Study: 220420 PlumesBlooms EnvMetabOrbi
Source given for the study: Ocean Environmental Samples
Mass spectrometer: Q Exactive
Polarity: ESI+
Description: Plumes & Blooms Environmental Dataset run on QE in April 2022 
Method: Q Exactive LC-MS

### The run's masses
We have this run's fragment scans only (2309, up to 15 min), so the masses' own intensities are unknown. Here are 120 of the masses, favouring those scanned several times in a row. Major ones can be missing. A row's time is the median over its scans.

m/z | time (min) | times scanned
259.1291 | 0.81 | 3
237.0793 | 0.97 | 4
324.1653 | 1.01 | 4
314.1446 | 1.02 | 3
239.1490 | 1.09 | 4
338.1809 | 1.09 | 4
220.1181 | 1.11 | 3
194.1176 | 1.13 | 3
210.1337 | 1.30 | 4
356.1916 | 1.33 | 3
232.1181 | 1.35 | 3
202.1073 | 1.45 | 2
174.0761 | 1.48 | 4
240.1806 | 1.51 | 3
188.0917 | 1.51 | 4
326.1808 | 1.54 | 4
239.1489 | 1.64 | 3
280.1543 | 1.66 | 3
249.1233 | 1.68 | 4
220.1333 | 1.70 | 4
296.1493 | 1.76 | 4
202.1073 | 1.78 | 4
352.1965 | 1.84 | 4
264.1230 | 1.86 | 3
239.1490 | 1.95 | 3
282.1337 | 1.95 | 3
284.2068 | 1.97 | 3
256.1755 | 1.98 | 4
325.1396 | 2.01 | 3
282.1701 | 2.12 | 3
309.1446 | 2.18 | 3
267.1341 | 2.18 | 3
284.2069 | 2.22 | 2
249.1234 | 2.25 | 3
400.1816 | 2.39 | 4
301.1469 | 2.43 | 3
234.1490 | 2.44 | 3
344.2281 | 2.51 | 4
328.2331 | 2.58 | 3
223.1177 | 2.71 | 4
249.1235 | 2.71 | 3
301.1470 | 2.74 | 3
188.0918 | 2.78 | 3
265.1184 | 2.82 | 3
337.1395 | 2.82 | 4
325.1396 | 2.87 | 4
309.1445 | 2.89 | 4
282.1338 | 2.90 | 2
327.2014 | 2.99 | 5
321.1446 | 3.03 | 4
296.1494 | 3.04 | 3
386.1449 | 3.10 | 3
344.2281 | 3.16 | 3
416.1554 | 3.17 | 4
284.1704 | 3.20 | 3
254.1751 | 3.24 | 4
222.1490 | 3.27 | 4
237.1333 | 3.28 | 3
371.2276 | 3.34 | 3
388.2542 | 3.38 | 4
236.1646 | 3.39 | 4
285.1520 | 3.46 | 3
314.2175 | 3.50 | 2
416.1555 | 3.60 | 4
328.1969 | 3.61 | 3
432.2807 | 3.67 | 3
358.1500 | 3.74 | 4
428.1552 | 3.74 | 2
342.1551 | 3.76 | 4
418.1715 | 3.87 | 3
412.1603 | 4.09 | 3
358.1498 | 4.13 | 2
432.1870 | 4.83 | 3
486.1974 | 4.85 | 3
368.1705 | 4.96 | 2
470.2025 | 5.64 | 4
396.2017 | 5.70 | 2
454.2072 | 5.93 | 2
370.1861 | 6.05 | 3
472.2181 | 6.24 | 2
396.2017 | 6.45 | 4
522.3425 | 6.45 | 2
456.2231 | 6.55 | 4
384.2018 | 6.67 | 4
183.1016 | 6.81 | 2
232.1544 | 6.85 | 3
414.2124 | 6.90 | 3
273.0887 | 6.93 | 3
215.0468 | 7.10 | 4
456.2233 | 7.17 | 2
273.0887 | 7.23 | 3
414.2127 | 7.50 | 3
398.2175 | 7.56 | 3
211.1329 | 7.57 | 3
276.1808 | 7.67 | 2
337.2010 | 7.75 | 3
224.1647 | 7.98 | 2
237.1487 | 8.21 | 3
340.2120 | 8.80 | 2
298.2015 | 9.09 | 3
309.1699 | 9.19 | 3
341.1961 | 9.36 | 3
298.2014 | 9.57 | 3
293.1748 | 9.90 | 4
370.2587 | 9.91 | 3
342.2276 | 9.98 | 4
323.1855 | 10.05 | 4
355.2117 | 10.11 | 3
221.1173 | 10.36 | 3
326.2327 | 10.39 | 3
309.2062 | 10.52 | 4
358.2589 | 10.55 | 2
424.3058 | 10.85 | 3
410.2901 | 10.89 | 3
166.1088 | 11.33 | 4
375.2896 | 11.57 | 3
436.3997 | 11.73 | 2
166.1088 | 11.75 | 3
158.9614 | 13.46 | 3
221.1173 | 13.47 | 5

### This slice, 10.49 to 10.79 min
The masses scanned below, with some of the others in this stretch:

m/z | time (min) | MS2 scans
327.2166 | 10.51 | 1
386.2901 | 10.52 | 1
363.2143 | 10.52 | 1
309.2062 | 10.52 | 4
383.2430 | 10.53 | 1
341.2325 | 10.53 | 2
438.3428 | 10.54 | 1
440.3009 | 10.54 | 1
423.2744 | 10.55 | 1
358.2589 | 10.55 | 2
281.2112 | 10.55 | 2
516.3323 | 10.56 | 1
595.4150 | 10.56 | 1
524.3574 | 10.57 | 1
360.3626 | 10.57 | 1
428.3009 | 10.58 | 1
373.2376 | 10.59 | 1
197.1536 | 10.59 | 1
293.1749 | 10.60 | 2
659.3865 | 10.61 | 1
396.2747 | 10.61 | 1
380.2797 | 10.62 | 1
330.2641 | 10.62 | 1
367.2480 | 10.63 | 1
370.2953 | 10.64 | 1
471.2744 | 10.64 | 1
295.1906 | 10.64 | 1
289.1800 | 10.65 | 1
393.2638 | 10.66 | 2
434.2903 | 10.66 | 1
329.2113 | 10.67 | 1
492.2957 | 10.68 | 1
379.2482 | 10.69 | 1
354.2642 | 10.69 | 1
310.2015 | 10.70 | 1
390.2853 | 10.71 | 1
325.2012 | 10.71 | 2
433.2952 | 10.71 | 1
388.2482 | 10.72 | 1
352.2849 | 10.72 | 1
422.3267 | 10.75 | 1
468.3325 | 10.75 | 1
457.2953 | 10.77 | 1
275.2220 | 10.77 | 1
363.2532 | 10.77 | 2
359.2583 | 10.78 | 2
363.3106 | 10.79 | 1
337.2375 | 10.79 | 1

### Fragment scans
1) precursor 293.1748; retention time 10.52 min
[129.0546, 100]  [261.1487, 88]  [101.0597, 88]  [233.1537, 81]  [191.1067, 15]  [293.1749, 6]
The ion is C17H25O4+. Estimated probability 1.00.
Fragment ions:
  101.0597 C5H9O2+
  129.0546 C6H9O3+
  191.1067 C12H15O2+
  233.1537 C15H21O2+
  261.1487 C16H21O3+
  293.1749 C17H25O4+ precursor

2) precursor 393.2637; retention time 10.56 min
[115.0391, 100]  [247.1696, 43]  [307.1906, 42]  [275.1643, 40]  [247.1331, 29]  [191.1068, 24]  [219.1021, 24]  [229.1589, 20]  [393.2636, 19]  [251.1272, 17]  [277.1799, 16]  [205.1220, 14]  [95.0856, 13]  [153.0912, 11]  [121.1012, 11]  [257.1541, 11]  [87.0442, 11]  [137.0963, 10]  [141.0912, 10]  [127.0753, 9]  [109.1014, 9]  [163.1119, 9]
The ion is C23H37O5+. Estimated probability 0.99.
Fragment ions:
  87.0442 C4H7O2+
  95.0856 C7H11+
  109.1014 C8H13+
  115.0391 C5H7O3+
  121.1012 C9H13+
  127.0753 C7H11O2+
  137.0963 C9H13O+
  141.0912 C8H13O2+
  153.0912 C9H13O2+
  163.1119 C11H15O+
  191.1068 C12H15O2+
  205.1220 C13H17O2+
  219.1021 C13H15O3+
  229.1589 C16H21O+
  247.1331 C15H19O3+
  247.1696 C16H23O2+
  251.1272 C14H19O4+
  275.1643 C17H23O3+
  277.1799 C17H25O3+
  307.1906 C18H27O4+
  393.2636 C23H37O5+ precursor

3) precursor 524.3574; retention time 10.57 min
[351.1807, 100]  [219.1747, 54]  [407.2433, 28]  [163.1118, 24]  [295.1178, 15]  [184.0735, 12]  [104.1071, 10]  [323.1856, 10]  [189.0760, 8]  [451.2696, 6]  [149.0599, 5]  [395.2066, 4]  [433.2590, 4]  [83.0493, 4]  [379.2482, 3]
Best ion formula, uncertain: C27H51NNaO7+. This ion alone may not settle the call.

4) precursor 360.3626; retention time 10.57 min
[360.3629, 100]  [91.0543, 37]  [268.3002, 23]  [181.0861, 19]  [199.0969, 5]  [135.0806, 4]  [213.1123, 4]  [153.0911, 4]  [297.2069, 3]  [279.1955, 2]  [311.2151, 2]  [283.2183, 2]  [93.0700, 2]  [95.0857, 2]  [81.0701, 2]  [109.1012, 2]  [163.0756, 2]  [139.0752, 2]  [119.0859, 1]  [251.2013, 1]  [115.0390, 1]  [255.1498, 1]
Likely Cetalkonium, CCCCCCCCCCCCCCCC[N+](C)(C)Cc1ccccc1 or a close isomer (C25H46N, [M]+). Estimated probability 0.85. Class: Benzene and substituted derivatives.
Fragment ions:
  81.0701 C6H9+
  91.0543 C7H7+
  93.0700 C7H9+
  95.0857 C7H11+
  109.1012 C8H13+
  268.3002 C18H38N+
  360.3629 C25H46N+ precursor
Chance of each structure for C25H46N [M]+:
  Cetalkonium, CCCCCCCCCCCCCCCC[N+](C)(C)Cc1ccccc1: 0.46
  none of these: 0.54

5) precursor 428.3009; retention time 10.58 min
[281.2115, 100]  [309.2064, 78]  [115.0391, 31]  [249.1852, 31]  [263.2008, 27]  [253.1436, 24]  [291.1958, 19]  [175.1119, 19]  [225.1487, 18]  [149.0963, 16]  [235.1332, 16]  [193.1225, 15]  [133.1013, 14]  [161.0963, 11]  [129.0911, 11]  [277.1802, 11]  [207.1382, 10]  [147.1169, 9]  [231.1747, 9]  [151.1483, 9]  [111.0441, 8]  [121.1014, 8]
C23H42NO6+; most likely C23H38O6 as [M+NH4]+. No structure assigned. Estimated probability 0.87.
Fragment ions:
  111.0441 C6H7O2+
  115.0391 C5H7O3+
  121.1014 C9H13+
  129.0911 C7H13O2+
  133.1013 C10H13+
  147.1169 C11H15+
  149.0963 C10H13O+
  151.1483 C11H19+
  161.0963 C11H13O+
  175.1119 C12H15O+
  193.1225 C12H17O2+
  207.1382 C13H19O2+
  225.1487 C13H21O3+
  231.1747 C16H23O+
  235.1332 C14H19O3+
  249.1852 C16H25O2+
  253.1436 C14H21O4+
  263.2008 C17H27O2+
  281.2115 C17H29O3+
  309.2064 C18H29O4+

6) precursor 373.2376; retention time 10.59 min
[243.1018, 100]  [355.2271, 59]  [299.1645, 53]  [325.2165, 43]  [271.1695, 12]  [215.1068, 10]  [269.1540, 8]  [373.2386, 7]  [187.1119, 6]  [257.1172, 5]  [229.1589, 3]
The ion is C23H33O4+. Estimated probability 1.00.
Fragment ions:
  187.1119 C13H15O+
  215.1068 C14H15O2+
  243.1018 C15H15O3+
  257.1172 C16H17O3+
  269.1540 C18H21O2+
  271.1695 C18H23O2+
  299.1645 C19H23O3+
  325.2165 C22H29O2+
  355.2271 C23H31O3+
  373.2386 C23H33O4+ precursor

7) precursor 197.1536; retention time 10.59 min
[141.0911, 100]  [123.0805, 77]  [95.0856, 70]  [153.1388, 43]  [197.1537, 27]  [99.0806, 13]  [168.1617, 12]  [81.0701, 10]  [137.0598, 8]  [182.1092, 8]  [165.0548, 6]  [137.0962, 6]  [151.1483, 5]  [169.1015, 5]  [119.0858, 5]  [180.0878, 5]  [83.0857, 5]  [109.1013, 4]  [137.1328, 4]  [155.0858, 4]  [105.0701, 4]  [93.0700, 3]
The ion is C12H21O2+. Estimated probability 1.00.
Fragment ions:
  81.0701 C6H9+
  83.0857 C6H11+
  95.0856 C7H11+
  99.0806 C6H11O+
  105.0701 C8H9+
  109.1013 C8H13+
  119.0858 C9H11+
  123.0805 C8H11O+
  137.0962 C9H13O+
  137.1328 C10H17+
  141.0911 C8H13O2+
  151.1483 C11H19+
  197.1537 C12H21O2+ precursor

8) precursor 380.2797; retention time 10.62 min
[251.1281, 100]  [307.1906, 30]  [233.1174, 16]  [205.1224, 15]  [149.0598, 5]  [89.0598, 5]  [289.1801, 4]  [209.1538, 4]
C22H38NO4+; most likely C22H34O4 as [M+NH4]+. No structure assigned. Estimated probability 0.92.
Fragment ions:
  149.0598 C9H9O2+
  205.1224 C13H17O2+
  209.1538 C13H21O2+
  251.1281 C14H19O4+
  307.1906 C18H27O4+

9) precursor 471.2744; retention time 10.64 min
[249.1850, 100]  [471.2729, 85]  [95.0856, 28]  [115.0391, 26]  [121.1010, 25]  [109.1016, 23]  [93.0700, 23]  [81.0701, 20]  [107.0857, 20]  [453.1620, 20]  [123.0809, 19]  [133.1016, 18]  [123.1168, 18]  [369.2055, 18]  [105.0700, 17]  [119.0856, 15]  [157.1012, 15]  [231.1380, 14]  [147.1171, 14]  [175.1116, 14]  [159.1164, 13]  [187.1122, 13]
Best ion formula, uncertain: C28H39O6+. Estimated probability 0.81.
Fragment ions:
  81.0701 C6H9+
  93.0700 C7H9+
  95.0856 C7H11+
  105.0700 C8H9+
  107.0857 C8H11+
  109.1016 C8H13+
  115.0391 C5H7O3+
  119.0856 C9H11+
  121.1010 C9H13+
  123.0809 C8H11O+
  123.1168 C9H15+
  133.1016 C10H13+
  147.1171 C11H15+
  157.1012 C12H13+
  159.1164 C12H15+
  175.1116 C12H15O+
  187.1122 C13H15O+
  231.1380 C15H19O2+
  249.1850 C16H25O2+
  369.2055 C23H29O4+
  471.2729 C28H39O6+ precursor

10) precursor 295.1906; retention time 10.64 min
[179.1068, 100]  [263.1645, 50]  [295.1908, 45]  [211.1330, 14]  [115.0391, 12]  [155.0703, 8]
The ion is C17H27O4+. Estimated probability 0.99.
Fragment ions:
  115.0391 C5H7O3+
  155.0703 C8H11O3+
  179.1068 C11H15O2+
  211.1330 C12H19O3+
  263.1645 C16H23O3+
  295.1908 C17H27O4+ precursor

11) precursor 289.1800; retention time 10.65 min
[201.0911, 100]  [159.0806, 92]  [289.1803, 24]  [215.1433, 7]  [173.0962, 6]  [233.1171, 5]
The ion is C18H25O3+. A better scan would help confirm this. Estimated probability 0.97.
Fragment ions:
  159.0806 C11H11O+
  173.0962 C12H13O+
  201.0911 C13H13O2+
  215.1433 C15H19O+
  233.1171 C14H17O3+
  289.1803 C18H25O3+ precursor

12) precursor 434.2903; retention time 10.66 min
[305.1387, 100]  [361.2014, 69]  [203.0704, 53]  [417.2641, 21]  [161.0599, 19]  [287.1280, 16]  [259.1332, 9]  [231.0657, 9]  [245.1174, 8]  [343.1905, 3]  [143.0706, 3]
C25H40NO5+; most likely C25H36O5 as [M+NH4]+. No structure assigned. Estimated probability 0.97.
Fragment ions:
  161.0599 C10H9O2+
  203.0704 C12H11O3+
  231.0657 C13H11O4+
  245.1174 C15H17O3+
  259.1332 C16H19O3+
  305.1387 C17H21O5+
  361.2014 C21H29O5+
  417.2641 C25H37O5+

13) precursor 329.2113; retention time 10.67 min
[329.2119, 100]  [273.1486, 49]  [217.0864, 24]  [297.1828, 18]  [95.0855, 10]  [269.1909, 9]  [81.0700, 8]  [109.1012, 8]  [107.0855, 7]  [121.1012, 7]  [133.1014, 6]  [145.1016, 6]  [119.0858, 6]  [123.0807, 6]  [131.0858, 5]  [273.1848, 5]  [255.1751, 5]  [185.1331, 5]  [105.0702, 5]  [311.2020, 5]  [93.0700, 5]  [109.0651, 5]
The ion is C21H29O3+. Estimated probability 1.00.
Fragment ions:
  81.0700 C6H9+
  93.0700 C7H9+
  95.0855 C7H11+
  105.0702 C8H9+
  107.0855 C8H11+
  109.0651 C7H9O+
  109.1012 C8H13+
  119.0858 C9H11+
  121.1012 C9H13+
  123.0807 C8H11O+
  131.0858 C10H11+
  133.1014 C10H13+
  145.1016 C11H13+
  185.1331 C14H17+
  217.0864 C13H13O3+
  255.1751 C18H23O+
  269.1909 C19H25O+
  273.1486 C17H21O3+
  273.1848 C18H25O2+
  329.2119 C21H29O3+ precursor

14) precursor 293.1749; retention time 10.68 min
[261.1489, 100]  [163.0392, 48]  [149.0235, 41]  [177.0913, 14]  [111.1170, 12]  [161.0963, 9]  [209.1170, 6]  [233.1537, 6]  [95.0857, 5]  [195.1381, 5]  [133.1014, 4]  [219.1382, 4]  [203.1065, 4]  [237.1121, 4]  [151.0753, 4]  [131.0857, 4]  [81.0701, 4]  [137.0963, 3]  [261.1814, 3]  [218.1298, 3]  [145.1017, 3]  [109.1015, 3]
The ion is C17H25O4+. Estimated probability 0.99.
Fragment ions:
  95.0857 C7H11+
  111.1170 C8H15+
  133.1014 C10H13+
  149.0235 C8H5O3+
  161.0963 C11H13O+
  163.0392 C9H7O3+
  177.0913 C11H13O2+
  195.1381 C12H19O2+
  209.1170 C12H17O3+
  219.1382 C14H19O2+
  233.1537 C15H21O2+
  261.1489 C16H21O3+

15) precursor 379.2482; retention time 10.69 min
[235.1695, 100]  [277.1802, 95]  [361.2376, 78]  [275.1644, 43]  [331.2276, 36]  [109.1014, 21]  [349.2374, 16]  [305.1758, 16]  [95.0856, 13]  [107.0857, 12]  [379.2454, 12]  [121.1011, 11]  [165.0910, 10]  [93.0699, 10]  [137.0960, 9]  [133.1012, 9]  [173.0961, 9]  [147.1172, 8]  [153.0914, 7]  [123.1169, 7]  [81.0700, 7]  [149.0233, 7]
The ion is C22H35O5+. Estimated probability 0.98.
Fragment ions:
  81.0700 C6H9+
  93.0699 C7H9+
  95.0856 C7H11+
  107.0857 C8H11+
  109.1014 C8H13+
  121.1011 C9H13+
  123.1169 C9H15+
  133.1012 C10H13+
  137.0960 C9H13O+
  147.1172 C11H15+
  149.0233 C8H5O3+
  153.0914 C9H13O2+
  165.0910 C10H13O2+
  173.0961 C12H13O+
  235.1695 C15H23O2+
  275.1644 C17H23O3+
  277.1802 C17H25O3+
  305.1758 C18H25O4+
  331.2276 C21H31O3+
  349.2374 C21H33O4+
  361.2376 C22H33O4+
  379.2454 C22H35O5+ precursor

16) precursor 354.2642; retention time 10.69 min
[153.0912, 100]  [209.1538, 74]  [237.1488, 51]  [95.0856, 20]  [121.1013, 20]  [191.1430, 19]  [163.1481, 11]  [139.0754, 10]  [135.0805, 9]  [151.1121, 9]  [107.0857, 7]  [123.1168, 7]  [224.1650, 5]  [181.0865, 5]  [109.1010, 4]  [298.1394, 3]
C20H36NO4+; most likely C20H32O4 as [M+NH4]+. No structure assigned. Estimated probability 0.88.
Fragment ions:
  95.0856 C7H11+
  107.0857 C8H11+
  121.1013 C9H13+
  123.1168 C9H15+
  135.0805 C9H11O+
  139.0754 C8H11O2+
  151.1121 C10H15O+
  153.0912 C9H13O2+
  163.1481 C12H19+
  181.0865 C10H13O3+
  191.1430 C13H19O+
  209.1538 C13H21O2+
  224.1650 C13H22NO2+
  237.1488 C14H21O3+

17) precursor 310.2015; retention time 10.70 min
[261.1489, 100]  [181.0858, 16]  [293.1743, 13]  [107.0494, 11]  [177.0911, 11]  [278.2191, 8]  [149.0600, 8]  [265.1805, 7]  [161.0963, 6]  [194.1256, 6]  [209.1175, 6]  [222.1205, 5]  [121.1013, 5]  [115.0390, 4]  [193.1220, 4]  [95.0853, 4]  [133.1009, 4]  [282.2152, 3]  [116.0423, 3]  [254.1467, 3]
The ion is C17H28NO4+. Estimated probability 1.00.
Fragment ions:
  107.0494 C7H7O+
  115.0390 C5H7O3+
  121.1013 C9H13+
  149.0600 C9H9O2+
  161.0963 C11H13O+
  177.0911 C11H13O2+
  181.0858 C10H13O3+
  193.1220 C12H17O2+
  209.1175 C12H17O3+
  261.1489 C16H21O3+
  265.1805 C16H25O3+
  293.1743 C17H25O4+

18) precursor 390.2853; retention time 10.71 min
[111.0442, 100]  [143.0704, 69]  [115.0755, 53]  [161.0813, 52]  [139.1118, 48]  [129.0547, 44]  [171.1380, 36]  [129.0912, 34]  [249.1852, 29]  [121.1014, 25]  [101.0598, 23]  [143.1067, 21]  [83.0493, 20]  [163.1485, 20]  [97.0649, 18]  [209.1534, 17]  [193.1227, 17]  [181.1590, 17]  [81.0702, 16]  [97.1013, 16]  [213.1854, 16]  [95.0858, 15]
C20H40NO6+; most likely C20H36O6 as [M+NH4]+. No structure assigned. Estimated probability 0.94. Class: Fatty Acyls.
Fragment ions:
  81.0702 C6H9+
  83.0493 C5H7O+
  95.0858 C7H11+
  97.0649 C6H9O+
  97.1013 C7H13+
  101.0598 C5H9O2+
  111.0442 C6H7O2+
  115.0755 C6H11O2+
  121.1014 C9H13+
  129.0547 C6H9O3+
  129.0912 C7H13O2+
  139.1118 C9H15O+
  143.0704 C7H11O3+
  143.1067 C8H15O2+
  161.0813 C7H13O4+
  163.1485 C12H19+
  171.1380 C10H19O2+
  181.1590 C12H21O+
  193.1227 C12H17O2+
  209.1534 C13H21O2+
  213.1854 C13H25O2+

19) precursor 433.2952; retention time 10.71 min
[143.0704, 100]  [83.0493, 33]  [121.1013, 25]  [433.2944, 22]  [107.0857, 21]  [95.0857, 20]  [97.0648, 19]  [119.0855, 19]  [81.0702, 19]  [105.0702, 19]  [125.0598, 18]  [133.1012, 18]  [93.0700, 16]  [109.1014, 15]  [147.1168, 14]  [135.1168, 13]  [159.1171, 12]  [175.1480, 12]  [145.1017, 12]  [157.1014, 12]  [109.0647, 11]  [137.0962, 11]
The ion is C26H41O5+. Estimated probability 1.00.
Fragment ions:
  81.0702 C6H9+
  83.0493 C5H7O+
  93.0700 C7H9+
  95.0857 C7H11+
  97.0648 C6H9O+
  105.0702 C8H9+
  107.0857 C8H11+
  109.0647 C7H9O+
  109.1014 C8H13+
  119.0855 C9H11+
  121.1013 C9H13+
  125.0598 C7H9O2+
  133.1012 C10H13+
  135.1168 C10H15+
  137.0962 C9H13O+
  143.0704 C7H11O3+
  145.1017 C11H13+
  147.1168 C11H15+
  157.1014 C12H13+
  159.1171 C12H15+
  175.1480 C13H19+
  433.2944 C26H41O5+ precursor

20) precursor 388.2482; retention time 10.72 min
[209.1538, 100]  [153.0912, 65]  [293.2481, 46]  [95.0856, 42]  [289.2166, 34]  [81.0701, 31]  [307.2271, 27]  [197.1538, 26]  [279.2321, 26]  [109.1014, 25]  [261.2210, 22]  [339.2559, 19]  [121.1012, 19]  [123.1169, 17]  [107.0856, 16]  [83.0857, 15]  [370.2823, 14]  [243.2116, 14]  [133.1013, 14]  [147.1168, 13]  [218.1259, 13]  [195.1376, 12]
Best ion formula, uncertain: C23H34NO4+. Estimated probability 0.90.
Fragment ions:
  81.0701 C6H9+
  83.0857 C6H11+
  95.0856 C7H11+
  107.0856 C8H11+
  109.1014 C8H13+
  121.1012 C9H13+
  123.1169 C9H15+
  133.1013 C10H13+
  147.1168 C11H15+
  153.0912 C9H13O2+
  195.1376 C12H19O2+
  197.1538 C12H21O2+
  209.1538 C13H21O2+
  243.2116 C18H27+
  261.2210 C18H29O+
  279.2321 C18H31O2+
  289.2166 C19H29O2+
  307.2271 C19H31O3+

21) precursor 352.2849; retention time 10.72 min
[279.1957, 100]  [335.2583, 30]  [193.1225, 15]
The ion is C21H38NO3+. Estimated probability 0.99.
Fragment ions:
  193.1225 C12H17O2+
  279.1957 C17H27O3+
  335.2583 C21H35O3+

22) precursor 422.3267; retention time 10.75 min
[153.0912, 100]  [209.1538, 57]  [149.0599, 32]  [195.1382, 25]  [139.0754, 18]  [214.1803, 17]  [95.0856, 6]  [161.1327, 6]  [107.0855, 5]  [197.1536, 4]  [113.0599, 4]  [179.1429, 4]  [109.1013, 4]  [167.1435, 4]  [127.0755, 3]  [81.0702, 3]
Best ion formula, uncertain: C25H44NO4+. Estimated probability 0.89.
Fragment ions:
  95.0856 C7H11+
  107.0855 C8H11+
  139.0754 C8H11O2+
  149.0599 C9H9O2+
  153.0912 C9H13O2+
  161.1327 C12H17+
  195.1382 C12H19O2+
  209.1538 C13H21O2+
  214.1803 C12H24NO2+

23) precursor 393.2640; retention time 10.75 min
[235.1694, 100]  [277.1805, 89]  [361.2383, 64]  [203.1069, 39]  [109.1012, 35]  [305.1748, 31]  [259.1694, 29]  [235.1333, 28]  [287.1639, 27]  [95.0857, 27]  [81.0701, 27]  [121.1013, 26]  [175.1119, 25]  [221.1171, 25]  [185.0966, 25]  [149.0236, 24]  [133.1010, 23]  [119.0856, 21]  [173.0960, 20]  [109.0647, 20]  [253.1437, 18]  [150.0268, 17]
Best ion formula, uncertain: C23H37O5+. Estimated probability 0.58.
Fragment ions:
  81.0701 C6H9+
  95.0857 C7H11+
  109.0647 C7H9O+
  109.1012 C8H13+
  119.0856 C9H11+
  121.1013 C9H13+
  133.1010 C10H13+
  149.0236 C8H5O3+
  173.0960 C12H13O+
  175.1119 C12H15O+
  185.0966 C13H13O+
  203.1069 C13H15O2+
  221.1171 C13H17O3+
  235.1333 C14H19O3+
  235.1694 C15H23O2+
  253.1437 C14H21O4+
  259.1694 C17H23O2+
  277.1805 C17H25O3+
  305.1748 C18H25O4+
  361.2383 C22H33O4+
Chance of each structure for C23H36O5 [M+H]+:
  6alpha-malonyloxymanoyl oxide, C=CC1(C)CCC2C(C)(CC(OC(=O)CC(=O)O)C3C(C)(C)CCCC32C)O1: 0.11
  none of these: 0.89

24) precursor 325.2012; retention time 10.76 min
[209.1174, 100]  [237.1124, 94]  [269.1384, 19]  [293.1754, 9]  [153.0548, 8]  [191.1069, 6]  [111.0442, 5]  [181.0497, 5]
Best ion formula, uncertain: C18H29O5+. Estimated probability 0.84.
Fragment ions:
  111.0442 C6H7O2+
  153.0548 C8H9O3+
  181.0497 C9H9O4+
  191.1069 C12H15O2+
  209.1174 C12H17O3+
  237.1124 C13H17O4+
  269.1384 C14H21O5+
  293.1754 C17H25O4+

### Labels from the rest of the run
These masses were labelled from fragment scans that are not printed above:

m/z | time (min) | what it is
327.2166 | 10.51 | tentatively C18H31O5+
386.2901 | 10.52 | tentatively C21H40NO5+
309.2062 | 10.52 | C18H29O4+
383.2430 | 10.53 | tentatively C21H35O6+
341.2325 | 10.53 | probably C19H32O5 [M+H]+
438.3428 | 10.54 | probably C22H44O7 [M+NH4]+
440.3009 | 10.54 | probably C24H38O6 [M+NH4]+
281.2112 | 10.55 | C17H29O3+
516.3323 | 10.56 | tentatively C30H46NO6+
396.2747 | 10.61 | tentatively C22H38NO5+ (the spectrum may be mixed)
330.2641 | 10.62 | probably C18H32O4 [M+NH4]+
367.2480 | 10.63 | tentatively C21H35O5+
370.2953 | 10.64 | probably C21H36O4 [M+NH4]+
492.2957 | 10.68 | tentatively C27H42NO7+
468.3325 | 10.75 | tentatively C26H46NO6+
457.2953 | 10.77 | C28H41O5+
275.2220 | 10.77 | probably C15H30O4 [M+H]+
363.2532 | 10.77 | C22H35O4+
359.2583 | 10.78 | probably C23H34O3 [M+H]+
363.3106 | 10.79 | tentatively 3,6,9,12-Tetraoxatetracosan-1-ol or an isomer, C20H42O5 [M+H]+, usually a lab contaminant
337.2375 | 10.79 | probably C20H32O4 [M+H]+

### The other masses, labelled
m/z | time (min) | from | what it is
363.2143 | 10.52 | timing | probably [M+Na]+ of the molecule that gives 341.2325 (C19H32O5)
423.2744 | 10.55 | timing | probably [M+H]+ of the molecule that gives 440.3009 (C24H38O6)
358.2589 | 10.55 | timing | probably [M+NH4]+ of the molecule that gives 341.2325 (C19H32O5)
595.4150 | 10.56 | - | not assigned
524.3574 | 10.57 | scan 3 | tentatively C27H51NNaO7+
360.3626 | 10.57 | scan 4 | likely Cetalkonium or an isomer, C25H46N [M]+, usually a lab contaminant
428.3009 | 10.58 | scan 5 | probably C23H38O6 [M+NH4]+
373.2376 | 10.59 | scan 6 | C23H33O4+
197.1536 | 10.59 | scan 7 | C12H21O2+
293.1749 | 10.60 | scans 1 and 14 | C17H25O4+
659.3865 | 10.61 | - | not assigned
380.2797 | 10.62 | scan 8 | probably C22H34O4 [M+NH4]+
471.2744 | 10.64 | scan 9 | tentatively C28H39O6+
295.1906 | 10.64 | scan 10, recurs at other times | C17H27O4+ (perhaps background, or a peak's tail)
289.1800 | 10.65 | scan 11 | probably C18H25O3+
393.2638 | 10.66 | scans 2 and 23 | C23H37O5+
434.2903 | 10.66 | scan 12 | probably C25H36O5 [M+NH4]+
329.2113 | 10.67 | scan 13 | C21H29O3+
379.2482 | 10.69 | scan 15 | C22H35O5+
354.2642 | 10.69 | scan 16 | probably C20H32O4 [M+NH4]+
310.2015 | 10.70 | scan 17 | C17H28NO4+
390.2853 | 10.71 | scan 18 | probably C20H36O6 [M+NH4]+
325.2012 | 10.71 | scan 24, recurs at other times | tentatively C18H29O5+ (perhaps background, or a peak's tail)
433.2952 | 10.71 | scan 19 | C26H41O5+
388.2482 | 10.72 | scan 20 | tentatively C23H34NO4+
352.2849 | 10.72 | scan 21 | C21H38NO3+
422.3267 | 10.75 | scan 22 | tentatively C25H44NO4+

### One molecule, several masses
- At 10.53 min, 3 masses probably come from one molecule, C19H32O5: 341.2325 [M+H]+, 363.2143 [M+Na]+ and 358.2589 [M+NH4]+.
- At 10.54 min, 2 masses probably come from one molecule, C24H38O6: 440.3009 [M+NH4]+ and 423.2744 [M+H]+.